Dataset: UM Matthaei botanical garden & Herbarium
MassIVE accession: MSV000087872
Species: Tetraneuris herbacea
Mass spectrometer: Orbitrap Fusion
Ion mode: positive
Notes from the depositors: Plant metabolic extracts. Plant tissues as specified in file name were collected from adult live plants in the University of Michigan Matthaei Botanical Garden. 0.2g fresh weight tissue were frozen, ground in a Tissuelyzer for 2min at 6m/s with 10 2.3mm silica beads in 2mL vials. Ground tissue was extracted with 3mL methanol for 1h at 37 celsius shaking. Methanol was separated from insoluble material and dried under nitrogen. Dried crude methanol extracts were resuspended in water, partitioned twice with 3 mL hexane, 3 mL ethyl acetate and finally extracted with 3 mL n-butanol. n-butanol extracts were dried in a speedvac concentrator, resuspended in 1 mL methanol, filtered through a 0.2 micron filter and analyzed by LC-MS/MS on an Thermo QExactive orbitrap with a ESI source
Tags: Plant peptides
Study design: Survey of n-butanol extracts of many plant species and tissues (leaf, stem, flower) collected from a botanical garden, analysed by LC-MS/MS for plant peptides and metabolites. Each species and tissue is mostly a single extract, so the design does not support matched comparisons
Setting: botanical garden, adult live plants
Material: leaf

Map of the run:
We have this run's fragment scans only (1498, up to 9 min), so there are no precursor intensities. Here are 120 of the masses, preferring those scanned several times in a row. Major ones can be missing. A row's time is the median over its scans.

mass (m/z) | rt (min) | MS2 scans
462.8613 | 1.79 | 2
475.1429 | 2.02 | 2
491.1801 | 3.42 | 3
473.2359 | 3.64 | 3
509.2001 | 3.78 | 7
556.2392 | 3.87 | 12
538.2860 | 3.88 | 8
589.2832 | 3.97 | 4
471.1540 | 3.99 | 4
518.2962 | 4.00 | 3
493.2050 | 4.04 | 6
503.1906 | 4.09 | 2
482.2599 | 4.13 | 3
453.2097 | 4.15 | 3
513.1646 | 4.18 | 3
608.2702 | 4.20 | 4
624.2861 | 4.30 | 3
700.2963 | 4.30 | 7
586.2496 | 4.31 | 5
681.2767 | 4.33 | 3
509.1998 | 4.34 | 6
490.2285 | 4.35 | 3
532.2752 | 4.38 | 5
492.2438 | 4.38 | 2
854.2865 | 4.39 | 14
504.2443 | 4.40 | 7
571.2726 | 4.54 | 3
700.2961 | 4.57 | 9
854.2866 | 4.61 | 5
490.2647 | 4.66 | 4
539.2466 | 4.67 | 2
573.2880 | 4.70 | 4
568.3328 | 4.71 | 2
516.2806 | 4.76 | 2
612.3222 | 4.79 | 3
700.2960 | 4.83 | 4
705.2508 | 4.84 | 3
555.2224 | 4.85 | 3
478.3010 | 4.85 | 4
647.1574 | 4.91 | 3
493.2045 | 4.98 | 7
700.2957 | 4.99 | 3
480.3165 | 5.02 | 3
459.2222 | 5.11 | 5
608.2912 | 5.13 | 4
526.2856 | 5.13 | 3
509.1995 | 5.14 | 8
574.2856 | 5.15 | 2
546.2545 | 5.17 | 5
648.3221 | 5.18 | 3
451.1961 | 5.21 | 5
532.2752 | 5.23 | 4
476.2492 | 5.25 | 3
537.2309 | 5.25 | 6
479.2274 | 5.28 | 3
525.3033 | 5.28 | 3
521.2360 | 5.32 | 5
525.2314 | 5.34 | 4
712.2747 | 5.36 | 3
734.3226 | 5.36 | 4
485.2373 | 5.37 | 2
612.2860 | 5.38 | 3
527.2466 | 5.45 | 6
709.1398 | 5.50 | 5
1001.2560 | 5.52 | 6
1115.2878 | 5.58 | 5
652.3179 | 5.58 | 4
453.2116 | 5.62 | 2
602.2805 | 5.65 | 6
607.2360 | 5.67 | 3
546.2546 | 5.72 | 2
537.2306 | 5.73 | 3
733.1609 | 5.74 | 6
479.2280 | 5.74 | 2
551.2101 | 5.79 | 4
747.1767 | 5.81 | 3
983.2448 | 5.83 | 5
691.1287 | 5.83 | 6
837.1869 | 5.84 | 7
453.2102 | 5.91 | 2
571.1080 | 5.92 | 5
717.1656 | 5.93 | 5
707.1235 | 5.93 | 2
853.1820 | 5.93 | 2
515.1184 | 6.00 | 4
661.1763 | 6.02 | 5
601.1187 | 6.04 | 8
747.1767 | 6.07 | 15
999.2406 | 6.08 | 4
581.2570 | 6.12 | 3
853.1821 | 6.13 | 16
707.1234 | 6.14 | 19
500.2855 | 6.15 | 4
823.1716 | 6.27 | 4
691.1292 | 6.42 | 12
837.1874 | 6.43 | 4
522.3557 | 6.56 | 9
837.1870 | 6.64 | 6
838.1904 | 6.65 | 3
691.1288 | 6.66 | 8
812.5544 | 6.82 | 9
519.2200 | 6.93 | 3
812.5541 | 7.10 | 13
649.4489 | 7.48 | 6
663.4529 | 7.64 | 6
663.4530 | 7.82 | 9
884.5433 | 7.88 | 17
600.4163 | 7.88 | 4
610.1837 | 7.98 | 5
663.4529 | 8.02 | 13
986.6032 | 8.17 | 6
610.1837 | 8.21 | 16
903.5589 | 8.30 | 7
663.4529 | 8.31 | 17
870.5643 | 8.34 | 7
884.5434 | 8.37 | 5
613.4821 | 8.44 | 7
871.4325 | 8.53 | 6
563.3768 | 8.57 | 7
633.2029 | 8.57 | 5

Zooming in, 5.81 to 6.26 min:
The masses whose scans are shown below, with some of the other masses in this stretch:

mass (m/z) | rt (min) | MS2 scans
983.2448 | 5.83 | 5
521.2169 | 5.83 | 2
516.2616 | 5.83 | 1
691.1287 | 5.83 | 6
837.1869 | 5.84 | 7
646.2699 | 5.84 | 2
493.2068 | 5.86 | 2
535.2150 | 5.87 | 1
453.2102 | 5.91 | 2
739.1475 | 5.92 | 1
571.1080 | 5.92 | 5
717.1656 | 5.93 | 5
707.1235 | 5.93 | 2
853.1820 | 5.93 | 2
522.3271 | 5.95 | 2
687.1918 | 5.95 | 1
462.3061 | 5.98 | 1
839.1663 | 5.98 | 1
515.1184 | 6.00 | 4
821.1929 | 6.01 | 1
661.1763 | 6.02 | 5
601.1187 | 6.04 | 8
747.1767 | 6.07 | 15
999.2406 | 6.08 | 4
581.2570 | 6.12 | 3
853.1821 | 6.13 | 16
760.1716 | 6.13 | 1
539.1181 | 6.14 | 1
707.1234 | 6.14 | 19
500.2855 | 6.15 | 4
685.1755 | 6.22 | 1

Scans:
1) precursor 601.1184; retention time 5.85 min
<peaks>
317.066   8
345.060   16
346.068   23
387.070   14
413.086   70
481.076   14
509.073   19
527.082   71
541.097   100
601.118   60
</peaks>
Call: Likely formula C26H26O15 ([M+Na]+, ion C26H26NaO15+). A better scan would help confirm this.
Annotated peaks: 317.066 C16H13O7+; 345.060 C17H13O8+; 509.073 C25H17O12+; 601.118 precursor

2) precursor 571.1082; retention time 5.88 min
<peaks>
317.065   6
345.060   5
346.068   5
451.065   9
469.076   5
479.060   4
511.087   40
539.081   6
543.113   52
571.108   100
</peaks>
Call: Formula only (level 4): ion C27H23O14+; adduct uncertain.
Annotated peaks: 317.065 C16H13O7+; 345.060 C17H13O8+; 451.065 C23H15O10+; 469.076 C23H17O11+; 479.060 C24H15O11+; 511.087 C25H19O12+; 539.081 C26H19O13+; 543.113 C26H23O13+; 571.108 precursor

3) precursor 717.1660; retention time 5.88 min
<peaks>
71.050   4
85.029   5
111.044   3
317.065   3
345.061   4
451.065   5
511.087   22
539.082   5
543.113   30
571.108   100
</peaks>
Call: Mass differences fit C6H10O4 to 571.108. Candidate ion formulas, none certain: C33H33O18+, score 0.88. If right, neutral C33H32O18, [M+H]+. If C33H33O18+: peaks explained: 571.108 C27H23O14+, 543.113 C26H23O13+, 539.082 C26H19O13+, 511.087 C25H19O12+, 451.065 C23H15O10+, 85.029 C4H5O2+, 71.050 C4H7O+.

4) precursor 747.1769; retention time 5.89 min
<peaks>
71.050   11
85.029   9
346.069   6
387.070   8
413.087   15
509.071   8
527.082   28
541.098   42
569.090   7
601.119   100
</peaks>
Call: Likely formula C34H34O19 ([M+H]+, ion C34H35O19+). Class: Flavonoids.
Annotated peaks: 71.050 C4H7O+; 85.029 C4H5O2+; 387.070 C19H15O9+; 413.087 C21H17O9+; 509.071 C25H17O12+; 527.082 C25H19O13+; 541.098 C26H21O13+; 601.119 C28H25O15+

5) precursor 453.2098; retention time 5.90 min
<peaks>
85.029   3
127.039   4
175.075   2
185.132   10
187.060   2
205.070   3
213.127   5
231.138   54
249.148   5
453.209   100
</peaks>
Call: Candidate ion formulas, none certain: C23H33O9+, score 0.60; C18H33N2O11+, score 0.15. If right, neutral C23H32O9, [M+H]+. If C23H33O9+: fragments: 249.148 C15H21O3+, 231.138 C15H19O2+, 213.127 C15H17O+, 205.070 C8H13O6+, 185.132 C14H17+, 175.075 C11H11O2+, 127.039 C6H7O3+, 85.029 C4H5O2+. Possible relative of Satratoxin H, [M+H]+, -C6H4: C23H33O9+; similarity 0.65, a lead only.

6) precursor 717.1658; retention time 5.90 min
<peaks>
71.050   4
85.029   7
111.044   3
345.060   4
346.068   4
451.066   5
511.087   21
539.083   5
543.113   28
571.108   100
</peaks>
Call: Mass differences fit C6H10O4 to 571.108. Candidate ion formulas, none certain: C33H33O18+, score 0.90. If right, neutral C33H32O18, [M+H]+. If C33H33O18+: assigned ions: 571.108 C27H23O14+, 543.113 C26H23O13+, 539.083 C26H19O13+, 511.087 C25H19O12+, 451.066 C23H15O10+, 345.060 C17H13O8+, 85.029 C4H5O2+, 71.050 C4H7O+.

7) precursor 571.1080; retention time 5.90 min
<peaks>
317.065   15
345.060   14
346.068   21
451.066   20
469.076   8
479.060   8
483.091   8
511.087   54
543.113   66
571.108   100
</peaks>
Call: Mass differences fit CO to 543.113, C2H4O2 to 511.087. Candidate ion formulas, none certain: C27H23O14+, score 0.90. If C27H23O14+: fragments: 543.113 C26H23O13+, 511.087 C25H19O12+, 483.091 C24H19O11+, 479.060 C24H15O11+, 469.076 C23H17O11+, 451.066 C23H15O10+, 345.060 C17H13O8+, 317.065 C16H13O7+.

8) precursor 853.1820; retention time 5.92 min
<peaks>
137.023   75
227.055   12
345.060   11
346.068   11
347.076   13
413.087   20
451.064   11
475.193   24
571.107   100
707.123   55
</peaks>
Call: Mass differences fit C6H10O4 to 707.123.

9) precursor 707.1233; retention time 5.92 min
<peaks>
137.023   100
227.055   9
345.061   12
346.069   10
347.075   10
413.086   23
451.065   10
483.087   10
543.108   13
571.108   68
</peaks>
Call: Candidate ion formulas, none certain: C34H27O17+, score 0.76. If right, neutral C34H26O17, [M+H]+. If C34H27O17+: peaks explained: 571.108 C27H23O14+, 543.108 C33H19O8+, 451.065 C23H15O10+, 413.086 C21H17O9+, 347.075 C17H15O8+, 345.061 C17H13O8+, 227.055 C10H11O6+, 137.023 C7H5O3+.

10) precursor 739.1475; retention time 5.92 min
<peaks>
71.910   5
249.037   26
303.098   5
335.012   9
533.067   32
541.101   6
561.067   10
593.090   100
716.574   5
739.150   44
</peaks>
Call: Mass differences fit C6H10O4 to 593.090. Candidate ion formulas, none certain: C33H32NaO18+, score 0.70. If right, neutral C33H32O18, [M+Na]+. If C33H32NaO18+: assigned ions: 561.067 C26H18NaO13+, 533.067 C25H18NaO12+, 303.098 C18H16NaO3+, 249.037 C10H10NaO6+.

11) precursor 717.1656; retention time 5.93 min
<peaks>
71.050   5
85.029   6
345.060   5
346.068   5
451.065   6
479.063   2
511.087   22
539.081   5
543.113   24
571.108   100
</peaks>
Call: Mass differences fit C6H10O4 to 571.108. Candidate ion formulas, none certain: C33H33O18+, score 0.89. If right, neutral C33H32O18, [M+H]+. If C33H33O18+: assigned ions: 571.108 C27H23O14+, 543.113 C26H23O13+, 539.081 C26H19O13+, 511.087 C25H19O12+, 451.065 C23H15O10+, 345.060 C17H13O8+, 85.029 C4H5O2+, 71.050 C4H7O+.

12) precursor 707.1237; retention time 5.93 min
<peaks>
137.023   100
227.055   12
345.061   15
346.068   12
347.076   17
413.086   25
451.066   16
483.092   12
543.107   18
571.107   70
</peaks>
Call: Candidate ion formulas, none certain: C34H27O17+, score 0.77. If right, neutral C34H26O17, [M+H]+. If C34H27O17+: fragments: 571.107 C27H23O14+, 543.107 C33H19O8+, 483.092 C24H19O11+, 451.066 C23H15O10+, 413.086 C21H17O9+, 347.076 C17H15O8+, 345.061 C17H13O8+, 227.055 C10H11O6+, 137.023 C7H5O3+.

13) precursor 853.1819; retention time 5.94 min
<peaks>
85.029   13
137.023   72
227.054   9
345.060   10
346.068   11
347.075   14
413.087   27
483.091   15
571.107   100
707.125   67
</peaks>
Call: Mass differences fit C6H10O4 to 707.125. By mass alone: 85.029 C4H5O2+.

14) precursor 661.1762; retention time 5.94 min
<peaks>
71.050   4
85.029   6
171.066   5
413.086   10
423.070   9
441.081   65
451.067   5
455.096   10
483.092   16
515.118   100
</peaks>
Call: Tentative composition C29H34NaO16+. Another ion of the same compound would help confirm this.
Annotated peaks: 71.050 C4H7O+; 85.029 C4H5O2+; 171.066 C8H11O4+; 423.070 C20H16NaO9+; 483.092 C22H20NaO11+

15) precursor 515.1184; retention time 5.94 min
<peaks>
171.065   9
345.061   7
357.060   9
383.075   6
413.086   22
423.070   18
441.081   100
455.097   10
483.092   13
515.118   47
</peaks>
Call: Tentative composition C25H23O12+.
Annotated peaks: 171.065 C8H11O4+; 345.061 C17H13O8+; 357.060 C18H13O8+; 383.075 C20H15O8+; 413.086 C21H17O9+; 423.070 C22H15O9+; 441.081 C22H17O10+; 455.097 C23H19O10+; 483.092 C24H19O11+; 515.118 precursor

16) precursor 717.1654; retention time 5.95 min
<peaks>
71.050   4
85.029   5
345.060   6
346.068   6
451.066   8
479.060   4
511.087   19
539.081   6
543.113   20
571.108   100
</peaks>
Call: Mass differences fit C6H10O4 to 571.108. Candidate ion formulas, none certain: C33H33O18+, score 0.90. If right, neutral C33H32O18, [M+H]+. If C33H33O18+: peaks explained: 571.108 C27H23O14+, 543.113 C26H23O13+, 539.081 C26H19O13+, 511.087 C25H19O12+, 451.066 C23H15O10+, 345.060 C17H13O8+, 85.029 C4H5O2+.

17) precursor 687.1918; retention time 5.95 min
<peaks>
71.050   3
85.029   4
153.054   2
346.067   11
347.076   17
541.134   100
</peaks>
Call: Tentative composition C31H36NaO16+. A better scan would help confirm this.
Annotated peaks: 347.076 C17H15O8+

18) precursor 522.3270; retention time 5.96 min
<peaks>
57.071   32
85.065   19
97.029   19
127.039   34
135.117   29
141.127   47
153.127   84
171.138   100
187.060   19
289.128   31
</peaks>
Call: Likely formula C25H44O10 ([M+NH4]+, ion C25H48NO10+).
Annotated peaks: 57.071 C4H9+; 85.065 C5H9O+; 97.029 C5H5O2+; 127.039 C6H7O3+; 135.117 C10H15+; 141.127 C9H17O+; 153.127 C10H17O+; 171.138 C10H19O2+; 187.060 C8H11O5+; 289.128 C13H21O7+

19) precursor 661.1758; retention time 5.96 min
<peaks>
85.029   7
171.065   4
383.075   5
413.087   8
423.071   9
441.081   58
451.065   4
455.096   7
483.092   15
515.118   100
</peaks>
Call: Tentative composition C29H34NaO16+. Another ion of the same compound would help confirm this.
Annotated peaks: 85.029 C4H5O2+; 171.065 C8H11O4+; 413.087 C21H17O9+; 423.071 C20H16NaO9+; 483.092 C22H20NaO11+

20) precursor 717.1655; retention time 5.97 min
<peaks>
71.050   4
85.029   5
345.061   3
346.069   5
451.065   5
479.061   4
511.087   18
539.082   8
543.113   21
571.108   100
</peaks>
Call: Mass differences fit C6H10O4 to 571.108. Candidate ion formulas, none certain: C31H34NaO18+, score 0.23.

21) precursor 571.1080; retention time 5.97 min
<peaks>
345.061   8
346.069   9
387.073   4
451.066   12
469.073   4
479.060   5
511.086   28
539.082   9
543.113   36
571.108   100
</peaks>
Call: Tentative composition C25H24NaO14+. A better scan would help confirm this.
Annotated peaks: 345.061 C17H13O8+; 346.069 C17H14O8+•; 387.073 C19H15O9+; 469.073 C21H18NaO11+; 539.082 C24H20NaO13+; 543.113 C24H24NaO13+; 571.108 precursor

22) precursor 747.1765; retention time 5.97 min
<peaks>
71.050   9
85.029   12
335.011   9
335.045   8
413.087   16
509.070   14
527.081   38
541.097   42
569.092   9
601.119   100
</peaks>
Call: Likely formula C34H34O19 ([M+H]+, ion C34H35O19+).
Annotated peaks: 71.050 C4H7O+; 85.029 C4H5O2+; 335.045 C8H15O14+; 413.087 C21H17O9+; 509.070 C25H17O12+; 527.081 C25H19O13+; 541.097 C26H21O13+; 569.092 C27H21O14+; 601.119 C28H25O15+

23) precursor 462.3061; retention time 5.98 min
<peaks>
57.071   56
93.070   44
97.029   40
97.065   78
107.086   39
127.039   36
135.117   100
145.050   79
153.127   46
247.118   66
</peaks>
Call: Tentative composition C23H44NO8+.
Annotated peaks: 57.071 C4H9+; 93.070 C7H9+; 97.029 C5H5O2+; 97.065 C6H9O+; 107.086 C8H11+; 127.039 C6H7O3+; 135.117 C10H15+; 145.050 C6H9O4+; 153.127 C10H17O+; 247.118 C11H19O6+

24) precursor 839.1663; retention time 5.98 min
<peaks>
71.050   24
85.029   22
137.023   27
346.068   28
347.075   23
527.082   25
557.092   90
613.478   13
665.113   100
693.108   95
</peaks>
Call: Mass differences fit C6H10O4 to 693.108. By mass alone: 85.029 C4H5O2+, 71.050 C4H7O+.

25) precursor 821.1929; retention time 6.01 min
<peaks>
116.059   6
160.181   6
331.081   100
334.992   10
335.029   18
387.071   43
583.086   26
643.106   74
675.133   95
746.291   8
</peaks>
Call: Mass differences fit C6H10O4 to 675.133. By mass alone: 160.181 C8H22N3+.

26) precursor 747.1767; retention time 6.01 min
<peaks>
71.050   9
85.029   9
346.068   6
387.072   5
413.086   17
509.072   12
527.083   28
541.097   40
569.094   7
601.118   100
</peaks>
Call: Likely formula C34H34O19 ([M+H]+, ion C34H35O19+). Class: Flavonoids.
Annotated peaks: 71.050 C4H7O+; 85.029 C4H5O2+; 387.072 C19H15O9+; 413.086 C21H17O9+; 509.072 C25H17O12+; 527.083 C25H19O13+; 541.097 C26H21O13+; 569.094 C27H21O14+; 601.118 C28H25O15+

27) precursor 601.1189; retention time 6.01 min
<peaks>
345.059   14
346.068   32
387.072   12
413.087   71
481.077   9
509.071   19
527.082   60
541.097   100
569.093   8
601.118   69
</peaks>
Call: Mass differences fit C2H4O2 to 541.097. Candidate ion formulas, none certain: C28H25O15+, score 0.90. If right, neutral C28H24O15, [M+H]+. If C28H25O15+: fragment formulas: 569.093 C27H21O14+, 541.097 C26H21O13+, 527.082 C25H19O13+, 509.071 C25H17O12+, 481.077 C24H17O11+, 413.087 C21H17O9+, 387.072 C19H15O9+, 345.059 C17H13O8+.

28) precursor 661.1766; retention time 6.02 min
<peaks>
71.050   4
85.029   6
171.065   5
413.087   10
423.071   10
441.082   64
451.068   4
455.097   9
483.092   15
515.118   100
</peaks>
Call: Tentative composition C29H34NaO16+. Another ion of the same compound would help confirm this.
Annotated peaks: 85.029 C4H5O2+; 171.065 C8H11O4+; 423.071 C20H16NaO9+; 451.068 C14H20NaO15+; 483.092 C22H20NaO11+

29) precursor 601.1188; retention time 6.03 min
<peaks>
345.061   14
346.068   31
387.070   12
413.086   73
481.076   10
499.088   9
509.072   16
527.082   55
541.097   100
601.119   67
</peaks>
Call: Formula only (level 4): ion C28H25O15+; adduct uncertain.
Annotated peaks: 345.061 C17H13O8+; 346.068 C17H14O8+•; 387.070 C19H15O9+; 413.086 C21H17O9+; 481.076 C24H17O11+; 499.088 C24H19O12+; 509.072 C25H17O12+; 527.082 C25H19O13+; 541.097 C26H21O13+; 601.119 precursor

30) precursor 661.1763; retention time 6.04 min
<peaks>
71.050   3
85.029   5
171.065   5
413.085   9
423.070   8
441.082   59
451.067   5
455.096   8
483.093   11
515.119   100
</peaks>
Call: Tentative composition C29H34NaO16+. Another ion of the same compound would help confirm this.
Annotated peaks: 85.029 C4H5O2+; 171.065 C8H11O4+; 423.070 C20H16NaO9+

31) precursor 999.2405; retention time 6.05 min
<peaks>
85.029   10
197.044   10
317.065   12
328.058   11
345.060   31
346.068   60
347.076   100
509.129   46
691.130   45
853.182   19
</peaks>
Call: Mass differences fit C6H10O4 to 853.182. By mass alone: 85.029 C4H5O2+.

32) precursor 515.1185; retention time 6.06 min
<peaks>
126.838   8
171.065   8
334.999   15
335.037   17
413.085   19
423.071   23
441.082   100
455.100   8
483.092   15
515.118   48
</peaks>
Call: Tentative composition C25H23O12+.
Annotated peaks: 171.065 C8H11O4+; 413.085 C21H17O9+; 423.071 C22H15O9+; 441.082 C22H17O10+; 455.100 C23H19O10+; 483.092 C24H19O11+; 515.118 precursor

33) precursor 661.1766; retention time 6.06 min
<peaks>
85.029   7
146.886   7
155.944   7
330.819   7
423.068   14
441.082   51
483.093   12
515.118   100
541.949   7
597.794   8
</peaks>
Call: Tentative composition C29H34NaO16+. Another ion of the same compound would help confirm this.
Annotated peaks: 85.029 C4H5O2+; 423.068 C20H16NaO9+

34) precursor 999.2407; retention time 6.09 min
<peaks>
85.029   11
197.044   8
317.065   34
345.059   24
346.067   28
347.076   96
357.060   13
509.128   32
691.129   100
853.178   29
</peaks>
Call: By mass alone: 85.029 C4H5O2+.

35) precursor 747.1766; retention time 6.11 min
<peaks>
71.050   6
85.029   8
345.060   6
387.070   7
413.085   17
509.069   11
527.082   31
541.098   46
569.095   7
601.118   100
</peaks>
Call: Likely formula C34H34O19 ([M+H]+, ion C34H35O19+). Class: Flavonoids.
Annotated peaks: 71.050 C4H7O+; 85.029 C4H5O2+; 345.060 C17H13O8+; 387.070 C19H15O9+; 413.085 C21H17O9+; 527.082 C25H19O13+; 541.098 C26H21O13+; 569.095 C27H21O14+; 601.118 C28H25O15+

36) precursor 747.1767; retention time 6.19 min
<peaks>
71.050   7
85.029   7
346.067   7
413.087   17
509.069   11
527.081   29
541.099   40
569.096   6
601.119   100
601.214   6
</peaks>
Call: Likely formula C34H34O19 ([M+H]+, ion C34H35O19+).
Annotated peaks: 71.050 C4H7O+; 85.029 C4H5O2+; 413.087 C21H17O9+; 527.081 C25H19O13+; 541.099 C26H21O13+; 601.119 C28H25O15+

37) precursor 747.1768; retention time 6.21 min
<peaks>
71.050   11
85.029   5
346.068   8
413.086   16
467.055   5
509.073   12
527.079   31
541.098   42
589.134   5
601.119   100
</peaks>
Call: Likely formula C34H34O19 ([M+H]+, ion C34H35O19+).
Annotated peaks: 71.050 C4H7O+; 85.029 C4H5O2+; 413.086 C21H17O9+; 509.073 C25H17O12+; 541.098 C26H21O13+; 589.134 C31H25O12+; 601.119 C28H25O15+

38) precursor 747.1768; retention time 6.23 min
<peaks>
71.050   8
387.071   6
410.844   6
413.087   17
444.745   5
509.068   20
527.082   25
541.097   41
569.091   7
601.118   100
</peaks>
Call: Likely formula C34H34O19 ([M+H]+, ion C34H35O19+).
Annotated peaks: 71.050 C4H7O+; 387.071 C19H15O9+; 413.087 C21H17O9+; 527.082 C25H19O13+; 541.097 C26H21O13+; 569.091 C27H21O14+; 601.118 C28H25O15+

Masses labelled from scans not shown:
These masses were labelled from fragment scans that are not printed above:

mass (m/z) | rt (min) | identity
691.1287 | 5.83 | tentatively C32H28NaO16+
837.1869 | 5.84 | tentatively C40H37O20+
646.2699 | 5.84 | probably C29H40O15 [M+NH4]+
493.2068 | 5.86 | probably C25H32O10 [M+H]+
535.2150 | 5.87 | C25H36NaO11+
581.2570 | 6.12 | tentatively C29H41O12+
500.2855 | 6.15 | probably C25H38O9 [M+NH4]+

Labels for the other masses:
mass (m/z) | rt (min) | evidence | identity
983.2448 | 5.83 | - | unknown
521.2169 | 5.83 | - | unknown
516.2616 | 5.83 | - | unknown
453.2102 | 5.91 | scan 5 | unknown
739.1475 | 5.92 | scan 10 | unknown
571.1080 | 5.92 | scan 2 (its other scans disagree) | C27H23O14+
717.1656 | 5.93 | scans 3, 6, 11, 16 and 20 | unknown
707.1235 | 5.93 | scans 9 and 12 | unknown
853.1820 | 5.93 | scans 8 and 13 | unknown
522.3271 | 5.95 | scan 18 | probably C25H44O10 [M+NH4]+
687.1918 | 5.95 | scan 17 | tentatively C31H36NaO16+
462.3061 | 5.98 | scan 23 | tentatively C23H44NO8+
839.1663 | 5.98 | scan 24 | unknown
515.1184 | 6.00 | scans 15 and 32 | tentatively C25H23O12+
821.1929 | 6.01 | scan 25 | unknown
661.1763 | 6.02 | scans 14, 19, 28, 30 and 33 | tentatively C29H34NaO16+
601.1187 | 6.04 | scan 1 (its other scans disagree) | probably C26H26O15 [M+Na]+
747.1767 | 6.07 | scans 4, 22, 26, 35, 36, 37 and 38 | probably C34H34O19 [M+H]+
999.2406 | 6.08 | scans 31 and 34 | unknown
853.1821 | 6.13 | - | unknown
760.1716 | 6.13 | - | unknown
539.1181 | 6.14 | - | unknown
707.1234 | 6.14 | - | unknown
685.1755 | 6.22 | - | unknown